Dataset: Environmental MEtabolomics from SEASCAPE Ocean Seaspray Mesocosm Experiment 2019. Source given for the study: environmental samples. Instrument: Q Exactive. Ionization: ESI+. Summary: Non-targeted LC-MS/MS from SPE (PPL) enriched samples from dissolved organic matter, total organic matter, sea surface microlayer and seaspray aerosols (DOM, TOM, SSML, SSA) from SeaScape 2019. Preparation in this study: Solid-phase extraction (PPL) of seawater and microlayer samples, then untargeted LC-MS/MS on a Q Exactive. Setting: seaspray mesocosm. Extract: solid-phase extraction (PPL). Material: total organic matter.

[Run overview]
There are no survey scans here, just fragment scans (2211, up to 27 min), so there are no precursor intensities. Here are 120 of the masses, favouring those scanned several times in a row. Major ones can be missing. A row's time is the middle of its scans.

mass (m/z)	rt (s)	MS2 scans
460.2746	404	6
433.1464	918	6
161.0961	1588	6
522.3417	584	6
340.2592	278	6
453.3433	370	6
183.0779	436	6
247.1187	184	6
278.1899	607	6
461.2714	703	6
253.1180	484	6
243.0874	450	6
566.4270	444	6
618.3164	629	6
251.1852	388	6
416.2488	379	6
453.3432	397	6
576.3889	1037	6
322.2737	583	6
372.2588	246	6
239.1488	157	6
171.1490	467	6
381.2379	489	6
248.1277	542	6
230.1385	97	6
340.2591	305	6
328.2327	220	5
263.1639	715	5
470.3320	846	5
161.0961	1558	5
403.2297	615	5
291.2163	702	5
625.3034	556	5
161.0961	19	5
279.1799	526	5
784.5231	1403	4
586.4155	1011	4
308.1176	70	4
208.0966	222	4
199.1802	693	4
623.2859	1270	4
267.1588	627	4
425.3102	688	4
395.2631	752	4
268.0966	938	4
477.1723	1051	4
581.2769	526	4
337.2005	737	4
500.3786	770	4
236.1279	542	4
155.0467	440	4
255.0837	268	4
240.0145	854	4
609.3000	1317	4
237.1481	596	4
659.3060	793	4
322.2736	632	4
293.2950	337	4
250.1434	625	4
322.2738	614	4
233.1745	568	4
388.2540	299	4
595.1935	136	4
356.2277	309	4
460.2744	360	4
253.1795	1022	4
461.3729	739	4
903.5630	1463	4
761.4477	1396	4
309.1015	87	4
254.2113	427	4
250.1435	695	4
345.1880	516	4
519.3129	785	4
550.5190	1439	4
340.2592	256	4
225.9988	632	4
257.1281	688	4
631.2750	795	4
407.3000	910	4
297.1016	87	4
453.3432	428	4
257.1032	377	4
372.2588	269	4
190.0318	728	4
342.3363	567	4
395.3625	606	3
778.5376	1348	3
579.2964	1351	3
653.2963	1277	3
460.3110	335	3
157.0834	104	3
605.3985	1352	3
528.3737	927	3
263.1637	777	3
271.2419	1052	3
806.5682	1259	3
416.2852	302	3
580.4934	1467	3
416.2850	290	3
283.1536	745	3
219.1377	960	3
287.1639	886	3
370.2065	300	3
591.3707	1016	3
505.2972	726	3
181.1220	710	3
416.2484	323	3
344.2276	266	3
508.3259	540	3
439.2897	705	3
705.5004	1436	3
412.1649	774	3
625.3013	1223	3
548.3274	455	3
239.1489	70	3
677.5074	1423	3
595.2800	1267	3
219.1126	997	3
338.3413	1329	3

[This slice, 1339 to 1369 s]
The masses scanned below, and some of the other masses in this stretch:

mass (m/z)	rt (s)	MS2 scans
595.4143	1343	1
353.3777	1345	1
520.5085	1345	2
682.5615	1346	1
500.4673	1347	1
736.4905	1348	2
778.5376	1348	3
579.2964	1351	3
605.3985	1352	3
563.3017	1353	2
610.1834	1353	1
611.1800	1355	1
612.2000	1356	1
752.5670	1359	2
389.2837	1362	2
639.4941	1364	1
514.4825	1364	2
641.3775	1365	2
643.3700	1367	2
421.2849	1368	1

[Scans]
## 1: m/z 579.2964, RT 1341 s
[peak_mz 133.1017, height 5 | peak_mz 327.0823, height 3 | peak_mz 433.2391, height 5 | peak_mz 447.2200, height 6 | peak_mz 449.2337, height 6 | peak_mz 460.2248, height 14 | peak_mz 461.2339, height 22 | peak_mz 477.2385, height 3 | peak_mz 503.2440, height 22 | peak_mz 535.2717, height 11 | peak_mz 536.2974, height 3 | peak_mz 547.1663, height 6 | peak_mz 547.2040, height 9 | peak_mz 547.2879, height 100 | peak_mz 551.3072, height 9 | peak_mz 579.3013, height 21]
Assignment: The ion is C35H39N4O4+. This scan alone may not settle the call.

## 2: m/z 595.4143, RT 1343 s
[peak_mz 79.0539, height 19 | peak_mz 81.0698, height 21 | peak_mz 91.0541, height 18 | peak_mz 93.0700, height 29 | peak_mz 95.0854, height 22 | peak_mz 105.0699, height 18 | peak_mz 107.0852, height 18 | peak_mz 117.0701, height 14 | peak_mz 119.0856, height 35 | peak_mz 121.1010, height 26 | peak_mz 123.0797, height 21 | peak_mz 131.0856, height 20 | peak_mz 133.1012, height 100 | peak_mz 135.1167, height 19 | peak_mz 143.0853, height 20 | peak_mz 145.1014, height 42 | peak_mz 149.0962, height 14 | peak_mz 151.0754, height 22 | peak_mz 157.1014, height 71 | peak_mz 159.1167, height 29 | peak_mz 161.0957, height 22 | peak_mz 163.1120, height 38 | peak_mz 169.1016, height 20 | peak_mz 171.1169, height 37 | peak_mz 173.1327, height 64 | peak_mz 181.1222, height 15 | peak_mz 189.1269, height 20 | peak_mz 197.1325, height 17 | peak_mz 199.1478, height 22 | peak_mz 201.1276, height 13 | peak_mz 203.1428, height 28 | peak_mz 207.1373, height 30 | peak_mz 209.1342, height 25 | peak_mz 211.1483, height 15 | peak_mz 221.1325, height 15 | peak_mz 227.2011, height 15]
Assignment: Formula candidates: C41H55O3+, score 0.78. The first would be C41H54O3 as [M+H]+. If C41H55O3+: fragment formulas: 227.2011 C14H27O2+, 221.1325 C17H17+, 211.1483 C16H19+, 207.1373 C13H19O2+, 203.1428 C14H19O+, 201.1276 C14H17O+, 199.1478 C15H19+, 197.1325 C15H17+, 189.1269 C13H17O+, 181.1222 C11H17O2+, 173.1327 C13H17+, 171.1169 C13H15+, 169.1016 C13H13+, 163.1120 C11H15O+, 161.0957 C11H13O+, 159.1167 C12H15+, 157.1014 C12H13+, 151.0754 C9H11O2+, 149.0962 C10H13O+, 145.1014 C11H13+, 143.0853 C11H11+, 135.1167 C10H15+, 133.1012 C10H13+, 131.0856 C10H11+, 123.0797 C8H11O+, 121.1010 C9H13+, 119.0856 C9H11+, 117.0701 C9H9+, 107.0852 C8H11+, 105.0699 C8H9+, 95.0854 C7H11+, 93.0700 C7H9+, 91.0541 C7H7+, 81.0698 C6H9+, 79.0539 C6H7+.

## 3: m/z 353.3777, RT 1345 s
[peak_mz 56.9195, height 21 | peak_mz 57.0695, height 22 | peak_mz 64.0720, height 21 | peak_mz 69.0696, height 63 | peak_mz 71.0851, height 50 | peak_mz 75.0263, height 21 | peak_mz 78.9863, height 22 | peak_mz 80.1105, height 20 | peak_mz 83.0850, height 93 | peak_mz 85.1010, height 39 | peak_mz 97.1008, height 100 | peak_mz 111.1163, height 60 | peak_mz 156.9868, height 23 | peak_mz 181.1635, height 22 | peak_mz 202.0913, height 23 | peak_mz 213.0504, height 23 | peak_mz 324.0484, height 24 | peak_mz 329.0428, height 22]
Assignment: Tentatively the lipid FOH 24:1 (C24H48O, [M+H]+). Estimated probability 0.53.
Assigned peaks: 111.1163: C8H15+ | 97.1008: C7H13+ | 85.1010: C6H13+ | 83.0850: C6H11+ | 71.0851: C5H11+ | 69.0696: C5H9+ | 57.0695: C4H9+

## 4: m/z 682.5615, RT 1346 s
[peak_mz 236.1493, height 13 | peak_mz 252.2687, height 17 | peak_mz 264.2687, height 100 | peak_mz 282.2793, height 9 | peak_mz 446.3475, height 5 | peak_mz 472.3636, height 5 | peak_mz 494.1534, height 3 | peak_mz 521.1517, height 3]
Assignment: DGTS or DGTA betaine lipid; DGTS 30:1; C40H75NO7; [M+H]+.
Assigned peaks: 472.3636: C26H50NO6+ | 446.3475: C24H48NO6+ | 282.2793: C18H36NO+ | 264.2687: C18H34N+ | 252.2687: C17H34N+ | 236.1493: C10H22NO5+

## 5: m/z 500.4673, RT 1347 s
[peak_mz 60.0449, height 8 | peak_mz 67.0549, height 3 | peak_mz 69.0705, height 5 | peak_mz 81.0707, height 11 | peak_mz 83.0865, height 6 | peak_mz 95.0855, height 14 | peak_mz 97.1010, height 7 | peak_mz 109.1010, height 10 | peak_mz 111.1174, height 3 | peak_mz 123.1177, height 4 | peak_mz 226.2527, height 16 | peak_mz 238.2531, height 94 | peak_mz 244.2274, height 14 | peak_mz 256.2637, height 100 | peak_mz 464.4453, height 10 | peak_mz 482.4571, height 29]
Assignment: Likely the lipid Cer 30:0;O3 (C30H61NO4, [M+H]+). Estimated probability 0.78.
Assigned peaks: 482.4571: C30H60NO3+ (H2O lost) | 464.4453: C30H58NO2+ (2 H2O lost) | 256.2637: C16H34NO+ | 244.2274: C14H30NO2+ | 238.2531: C16H32N+ | 226.2527: C15H32N+ | 109.1010: C8H13+ | 97.1010: C7H13+ | 95.0855: C7H11+ | 81.0707: C6H9+ | 69.0705: C5H9+ | 60.0449: C2H6NO+

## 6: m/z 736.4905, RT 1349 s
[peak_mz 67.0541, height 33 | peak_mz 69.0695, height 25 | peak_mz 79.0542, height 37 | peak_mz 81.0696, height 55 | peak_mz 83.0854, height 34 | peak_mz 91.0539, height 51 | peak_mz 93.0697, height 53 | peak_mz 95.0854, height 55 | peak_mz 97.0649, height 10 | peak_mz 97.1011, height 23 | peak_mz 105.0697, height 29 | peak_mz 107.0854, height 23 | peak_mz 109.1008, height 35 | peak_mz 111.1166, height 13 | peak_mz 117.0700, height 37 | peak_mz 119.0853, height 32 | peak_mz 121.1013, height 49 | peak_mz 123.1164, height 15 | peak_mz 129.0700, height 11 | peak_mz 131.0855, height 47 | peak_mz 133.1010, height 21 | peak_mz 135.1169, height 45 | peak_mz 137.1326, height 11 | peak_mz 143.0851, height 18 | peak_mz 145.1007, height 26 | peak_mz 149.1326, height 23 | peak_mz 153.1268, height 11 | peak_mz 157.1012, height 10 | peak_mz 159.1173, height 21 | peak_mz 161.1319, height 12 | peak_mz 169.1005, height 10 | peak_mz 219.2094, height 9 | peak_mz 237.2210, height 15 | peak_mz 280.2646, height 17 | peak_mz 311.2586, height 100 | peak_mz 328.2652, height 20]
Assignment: The ion is C41H71NO8P+. Estimated probability 1.00.
Assigned peaks: 311.2586: C19H35O3+ | 237.2210: C16H29O+ | 169.1005: C13H13+ | 161.1319: C12H17+ | 159.1173: C12H15+ | 157.1012: C12H13+ | 153.1268: C10H17O+ | 149.1326: C11H17+ | 145.1007: C11H13+ | 143.0851: C11H11+ | 137.1326: C10H17+ | 135.1169: C10H15+ | 133.1010: C10H13+ | 131.0855: C10H11+ | 129.0700: C10H9+ | 123.1164: C9H15+ | 121.1013: C9H13+ | 119.0853: C9H11+ | 117.0700: C9H9+ | 111.1166: C8H15+ | 109.1008: C8H13+ | 107.0854: C8H11+ | 105.0697: C8H9+ | 97.1011: C7H13+ | 97.0649: C6H9O+ | 95.0854: C7H11+ | 93.0697: C7H9+ | 91.0539: C7H7+ | 83.0854: C6H11+ | 81.0696: C6H9+ | 79.0542: C6H7+ | 69.0695: C5H9+ | 67.0541: C5H7+

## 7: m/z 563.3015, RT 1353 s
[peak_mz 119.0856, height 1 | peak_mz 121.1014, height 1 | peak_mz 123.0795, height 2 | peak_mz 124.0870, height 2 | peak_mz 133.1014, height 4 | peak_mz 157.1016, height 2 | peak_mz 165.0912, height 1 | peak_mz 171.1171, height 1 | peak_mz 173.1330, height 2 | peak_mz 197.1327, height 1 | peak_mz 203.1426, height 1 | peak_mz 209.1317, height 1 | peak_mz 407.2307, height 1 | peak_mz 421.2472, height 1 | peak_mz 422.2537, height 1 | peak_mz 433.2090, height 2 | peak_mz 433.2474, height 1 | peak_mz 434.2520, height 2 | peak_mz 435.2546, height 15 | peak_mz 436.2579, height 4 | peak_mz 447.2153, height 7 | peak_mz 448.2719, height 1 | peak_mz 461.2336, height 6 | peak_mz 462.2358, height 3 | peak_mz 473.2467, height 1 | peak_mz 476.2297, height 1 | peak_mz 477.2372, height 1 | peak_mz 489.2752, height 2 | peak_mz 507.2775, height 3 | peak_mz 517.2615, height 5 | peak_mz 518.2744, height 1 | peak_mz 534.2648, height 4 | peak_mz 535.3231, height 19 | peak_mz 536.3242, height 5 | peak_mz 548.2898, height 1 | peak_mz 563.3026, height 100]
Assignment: Fragments with one fitting formula: 171.1171 C13H15+, 165.0912 C10H13O2+, 133.1014 C10H13+, 124.0870 C6H10N3+, 121.1014 C9H13+, 119.0856 C9H11+.

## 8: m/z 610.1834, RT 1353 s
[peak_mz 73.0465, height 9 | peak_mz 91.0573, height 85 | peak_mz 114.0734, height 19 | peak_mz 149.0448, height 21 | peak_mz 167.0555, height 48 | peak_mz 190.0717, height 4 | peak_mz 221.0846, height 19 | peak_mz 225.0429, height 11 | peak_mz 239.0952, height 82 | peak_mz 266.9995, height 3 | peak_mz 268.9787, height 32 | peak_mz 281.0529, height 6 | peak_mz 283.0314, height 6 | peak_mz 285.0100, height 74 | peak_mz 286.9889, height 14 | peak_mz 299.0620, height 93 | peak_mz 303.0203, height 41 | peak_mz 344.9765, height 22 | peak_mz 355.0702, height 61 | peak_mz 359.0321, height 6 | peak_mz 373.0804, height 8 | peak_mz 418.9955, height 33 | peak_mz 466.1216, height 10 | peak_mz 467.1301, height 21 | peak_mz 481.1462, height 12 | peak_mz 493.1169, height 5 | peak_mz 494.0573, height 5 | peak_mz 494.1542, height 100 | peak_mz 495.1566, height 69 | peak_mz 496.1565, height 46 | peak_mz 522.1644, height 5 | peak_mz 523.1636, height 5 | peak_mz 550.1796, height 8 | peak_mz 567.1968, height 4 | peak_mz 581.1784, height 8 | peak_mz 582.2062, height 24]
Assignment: Likely siloxane background ion. Estimated probability 0.95.

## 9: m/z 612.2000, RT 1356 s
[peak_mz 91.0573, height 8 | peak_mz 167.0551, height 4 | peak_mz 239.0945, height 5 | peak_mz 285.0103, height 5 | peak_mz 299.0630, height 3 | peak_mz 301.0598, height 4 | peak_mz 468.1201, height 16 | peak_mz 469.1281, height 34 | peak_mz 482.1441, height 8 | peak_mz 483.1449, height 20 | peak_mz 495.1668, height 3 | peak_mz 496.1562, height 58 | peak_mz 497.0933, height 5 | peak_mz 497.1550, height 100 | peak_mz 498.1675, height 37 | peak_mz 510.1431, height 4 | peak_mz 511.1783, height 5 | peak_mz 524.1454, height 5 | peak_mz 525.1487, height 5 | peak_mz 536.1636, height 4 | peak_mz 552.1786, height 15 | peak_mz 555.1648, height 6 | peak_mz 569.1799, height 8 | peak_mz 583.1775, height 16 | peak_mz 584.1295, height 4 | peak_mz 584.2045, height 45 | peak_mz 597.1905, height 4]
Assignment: Losses from the precursor: CO to 584.2045, C2H4O2 to 552.1786.

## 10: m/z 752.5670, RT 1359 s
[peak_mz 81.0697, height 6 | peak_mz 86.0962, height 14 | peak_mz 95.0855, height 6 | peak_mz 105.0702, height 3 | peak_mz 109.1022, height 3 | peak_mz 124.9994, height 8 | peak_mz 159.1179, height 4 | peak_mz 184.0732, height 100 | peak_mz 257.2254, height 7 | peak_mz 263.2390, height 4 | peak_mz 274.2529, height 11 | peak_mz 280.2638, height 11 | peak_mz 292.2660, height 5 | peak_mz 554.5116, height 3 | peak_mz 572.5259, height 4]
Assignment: Fragments with one fitting formula: 95.0855 C7H11+, 86.0962 C5H12N+, 81.0697 C6H9+.

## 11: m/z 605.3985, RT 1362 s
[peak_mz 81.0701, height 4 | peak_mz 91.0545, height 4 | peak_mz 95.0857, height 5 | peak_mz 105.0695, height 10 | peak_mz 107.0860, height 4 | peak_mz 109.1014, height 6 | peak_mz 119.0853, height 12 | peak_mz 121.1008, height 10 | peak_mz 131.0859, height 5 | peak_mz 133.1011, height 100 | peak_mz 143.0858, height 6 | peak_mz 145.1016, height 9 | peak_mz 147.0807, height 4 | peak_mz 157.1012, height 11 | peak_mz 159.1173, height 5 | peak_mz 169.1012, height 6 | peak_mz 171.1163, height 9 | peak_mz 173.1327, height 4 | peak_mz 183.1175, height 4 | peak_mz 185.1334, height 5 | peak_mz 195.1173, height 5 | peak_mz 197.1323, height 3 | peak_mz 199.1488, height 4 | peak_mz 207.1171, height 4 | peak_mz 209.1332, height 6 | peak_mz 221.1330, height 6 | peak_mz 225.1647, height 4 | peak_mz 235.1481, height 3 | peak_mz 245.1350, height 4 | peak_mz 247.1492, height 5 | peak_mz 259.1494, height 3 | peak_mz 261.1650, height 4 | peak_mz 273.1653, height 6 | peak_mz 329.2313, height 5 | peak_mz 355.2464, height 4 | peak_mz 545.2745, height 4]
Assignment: Tentative composition C42H53O3+. Estimated probability 0.77.
Assigned peaks: 221.1330: C17H17+ | 209.1332: C16H17+ | 207.1171: C16H15+ | 199.1488: C15H19+ | 195.1173: C15H15+ | 171.1163: C13H15+ | 169.1012: C13H13+ | 159.1173: C12H15+ | 157.1012: C12H13+ | 145.1016: C11H13+ | 143.0858: C11H11+ | 133.1011: C10H13+ | 131.0859: C10H11+ | 121.1008: C9H13+ | 119.0853: C9H11+ | 109.1014: C8H13+ | 107.0860: C8H11+ | 105.0695: C8H9+ | 95.0857: C7H11+

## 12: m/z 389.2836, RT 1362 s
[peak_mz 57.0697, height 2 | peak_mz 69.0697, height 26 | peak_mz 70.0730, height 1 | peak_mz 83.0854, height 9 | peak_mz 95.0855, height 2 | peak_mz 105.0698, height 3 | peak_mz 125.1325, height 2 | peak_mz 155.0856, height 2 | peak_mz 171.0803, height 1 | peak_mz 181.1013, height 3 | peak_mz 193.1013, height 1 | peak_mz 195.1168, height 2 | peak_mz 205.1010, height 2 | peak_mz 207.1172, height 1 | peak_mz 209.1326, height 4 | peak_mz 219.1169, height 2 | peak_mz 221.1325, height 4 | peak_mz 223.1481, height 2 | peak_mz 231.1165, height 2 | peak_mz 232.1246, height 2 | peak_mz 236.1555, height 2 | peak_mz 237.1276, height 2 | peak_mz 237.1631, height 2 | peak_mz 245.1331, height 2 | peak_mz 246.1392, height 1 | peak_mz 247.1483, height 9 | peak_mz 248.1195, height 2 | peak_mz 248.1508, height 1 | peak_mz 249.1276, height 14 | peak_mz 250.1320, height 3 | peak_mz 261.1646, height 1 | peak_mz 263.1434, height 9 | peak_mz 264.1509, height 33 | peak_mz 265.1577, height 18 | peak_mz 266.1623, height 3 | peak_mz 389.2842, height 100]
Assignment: Formula candidates: C28H37O+, score 0.89. If C28H37O+: peaks explained: 265.1577 C19H21O+, 263.1434 C19H19O+, 249.1276 C18H17O+, 247.1483 C19H19+, 245.1331 C19H17+, 237.1631 C18H21+, 237.1276 C17H17O+, 231.1165 C18H15+, 223.1481 C17H19+, 221.1325 C17H17+, 219.1169 C17H15+, 209.1326 C16H17+, 207.1172 C16H15+, 205.1010 C16H13+, 195.1168 C15H15+, 181.1013 C14H13+, 171.0803 C12H11O+, 155.0856 C12H11+, 125.1325 C9H17+, 105.0698 C8H9+, 95.0855 C7H11+, 83.0854 C6H11+, 69.0697 C5H9+, 57.0697 C4H9+.

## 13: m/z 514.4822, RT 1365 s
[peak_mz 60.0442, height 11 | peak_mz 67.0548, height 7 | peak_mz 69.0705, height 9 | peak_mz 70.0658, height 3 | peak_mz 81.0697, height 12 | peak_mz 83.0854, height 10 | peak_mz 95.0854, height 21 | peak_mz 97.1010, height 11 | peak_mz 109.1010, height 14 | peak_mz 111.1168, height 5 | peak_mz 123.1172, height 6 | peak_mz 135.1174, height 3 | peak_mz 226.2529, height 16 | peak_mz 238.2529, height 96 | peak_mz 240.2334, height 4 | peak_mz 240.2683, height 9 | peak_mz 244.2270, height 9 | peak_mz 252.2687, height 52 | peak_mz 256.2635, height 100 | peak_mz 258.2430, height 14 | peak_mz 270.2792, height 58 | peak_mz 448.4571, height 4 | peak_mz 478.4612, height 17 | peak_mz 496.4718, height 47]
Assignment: Tentatively the lipid Cer 31:0;O3 (C31H63NO4, [M+H]+). Estimated probability 0.61.
Assigned peaks: 496.4718: C31H62NO3+ (H2O lost) | 478.4612: C31H60NO2+ (2 H2O lost) | 270.2792: C17H36NO+ | 258.2430: C15H32NO2+ | 256.2635: C16H34NO+ | 252.2687: C17H34N+ | 244.2270: C14H30NO2+ | 240.2683: C16H34N+ | 238.2529: C16H32N+ | 226.2529: C15H32N+ | 123.1172: C9H15+ | 111.1168: C8H15+ | 109.1010: C8H13+ | 97.1010: C7H13+ | 95.0854: C7H11+ | 83.0854: C6H11+ | 81.0697: C6H9+ | 69.0705: C5H9+ | 67.0548: C5H7+ | 60.0442: C2H6NO+

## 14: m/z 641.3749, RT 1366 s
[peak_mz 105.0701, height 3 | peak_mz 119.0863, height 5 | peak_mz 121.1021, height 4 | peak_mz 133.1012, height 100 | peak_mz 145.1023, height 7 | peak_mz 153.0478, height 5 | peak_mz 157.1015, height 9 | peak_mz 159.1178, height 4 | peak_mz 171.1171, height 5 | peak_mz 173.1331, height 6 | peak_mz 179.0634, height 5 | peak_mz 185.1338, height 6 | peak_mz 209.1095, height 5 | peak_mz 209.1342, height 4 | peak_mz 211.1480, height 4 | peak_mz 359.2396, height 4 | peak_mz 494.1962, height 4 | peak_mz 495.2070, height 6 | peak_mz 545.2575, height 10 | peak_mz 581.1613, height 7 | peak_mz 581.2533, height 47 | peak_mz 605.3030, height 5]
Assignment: Fragments with one fitting formula: 171.1171 C13H15+, 157.1015 C12H13+, 133.1012 C10H13+.

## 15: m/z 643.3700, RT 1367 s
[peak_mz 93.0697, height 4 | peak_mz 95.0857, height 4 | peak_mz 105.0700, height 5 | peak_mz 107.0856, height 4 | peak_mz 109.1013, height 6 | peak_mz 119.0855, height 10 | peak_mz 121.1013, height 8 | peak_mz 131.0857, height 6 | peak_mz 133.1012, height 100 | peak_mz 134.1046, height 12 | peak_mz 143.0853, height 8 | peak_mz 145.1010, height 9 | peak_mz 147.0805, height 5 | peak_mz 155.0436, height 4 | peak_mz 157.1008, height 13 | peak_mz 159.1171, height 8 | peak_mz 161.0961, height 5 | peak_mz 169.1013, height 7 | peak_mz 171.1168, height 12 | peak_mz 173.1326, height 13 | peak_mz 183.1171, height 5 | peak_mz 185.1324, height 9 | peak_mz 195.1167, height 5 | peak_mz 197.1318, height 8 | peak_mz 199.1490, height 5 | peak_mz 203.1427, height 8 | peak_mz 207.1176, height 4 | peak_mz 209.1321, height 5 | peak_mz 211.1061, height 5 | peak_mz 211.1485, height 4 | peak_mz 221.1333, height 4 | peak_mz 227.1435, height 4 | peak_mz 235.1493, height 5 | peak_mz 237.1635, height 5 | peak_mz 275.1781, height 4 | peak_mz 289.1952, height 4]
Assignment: Fragments with one fitting formula: 173.1326 C13H17+, 171.1168 C13H15+, 169.1013 C13H13+, 159.1171 C12H15+, 157.1008 C12H13+, 145.1010 C11H13+, 143.0853 C11H11+, 133.1012 C10H13+, 131.0857 C10H11+, 121.1013 C9H13+, 119.0855 C9H11+, 109.1013 C8H13+, 105.0700 C8H9+. Formula candidates: C33H55O12+, score 0.14.

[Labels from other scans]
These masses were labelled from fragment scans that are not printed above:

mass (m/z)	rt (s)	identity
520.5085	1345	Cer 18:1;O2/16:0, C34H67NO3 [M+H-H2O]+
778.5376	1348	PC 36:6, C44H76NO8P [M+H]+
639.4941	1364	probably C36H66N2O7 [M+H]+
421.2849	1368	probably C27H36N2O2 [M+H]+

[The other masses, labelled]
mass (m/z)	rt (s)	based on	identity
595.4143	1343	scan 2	unassigned
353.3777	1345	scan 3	tentatively FOH 24:1, C24H48O [M+H]+
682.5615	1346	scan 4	DGTS 30:1, C40H75NO7 [M+H]+
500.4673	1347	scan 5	likely Cer 30:0;O3, C30H61NO4 [M+H]+
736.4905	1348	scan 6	C41H71NO8P+
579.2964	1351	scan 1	probably C35H39N4O4+
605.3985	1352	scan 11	tentatively C42H53O3+
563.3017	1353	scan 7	unassigned
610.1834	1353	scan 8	probably a siloxane background ion
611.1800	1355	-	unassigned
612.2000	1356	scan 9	unassigned
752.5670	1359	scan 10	unassigned
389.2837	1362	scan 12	unassigned
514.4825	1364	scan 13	tentatively Cer 31:0;O3, C31H63NO4 [M+H]+
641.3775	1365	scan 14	unassigned
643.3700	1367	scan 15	unassigned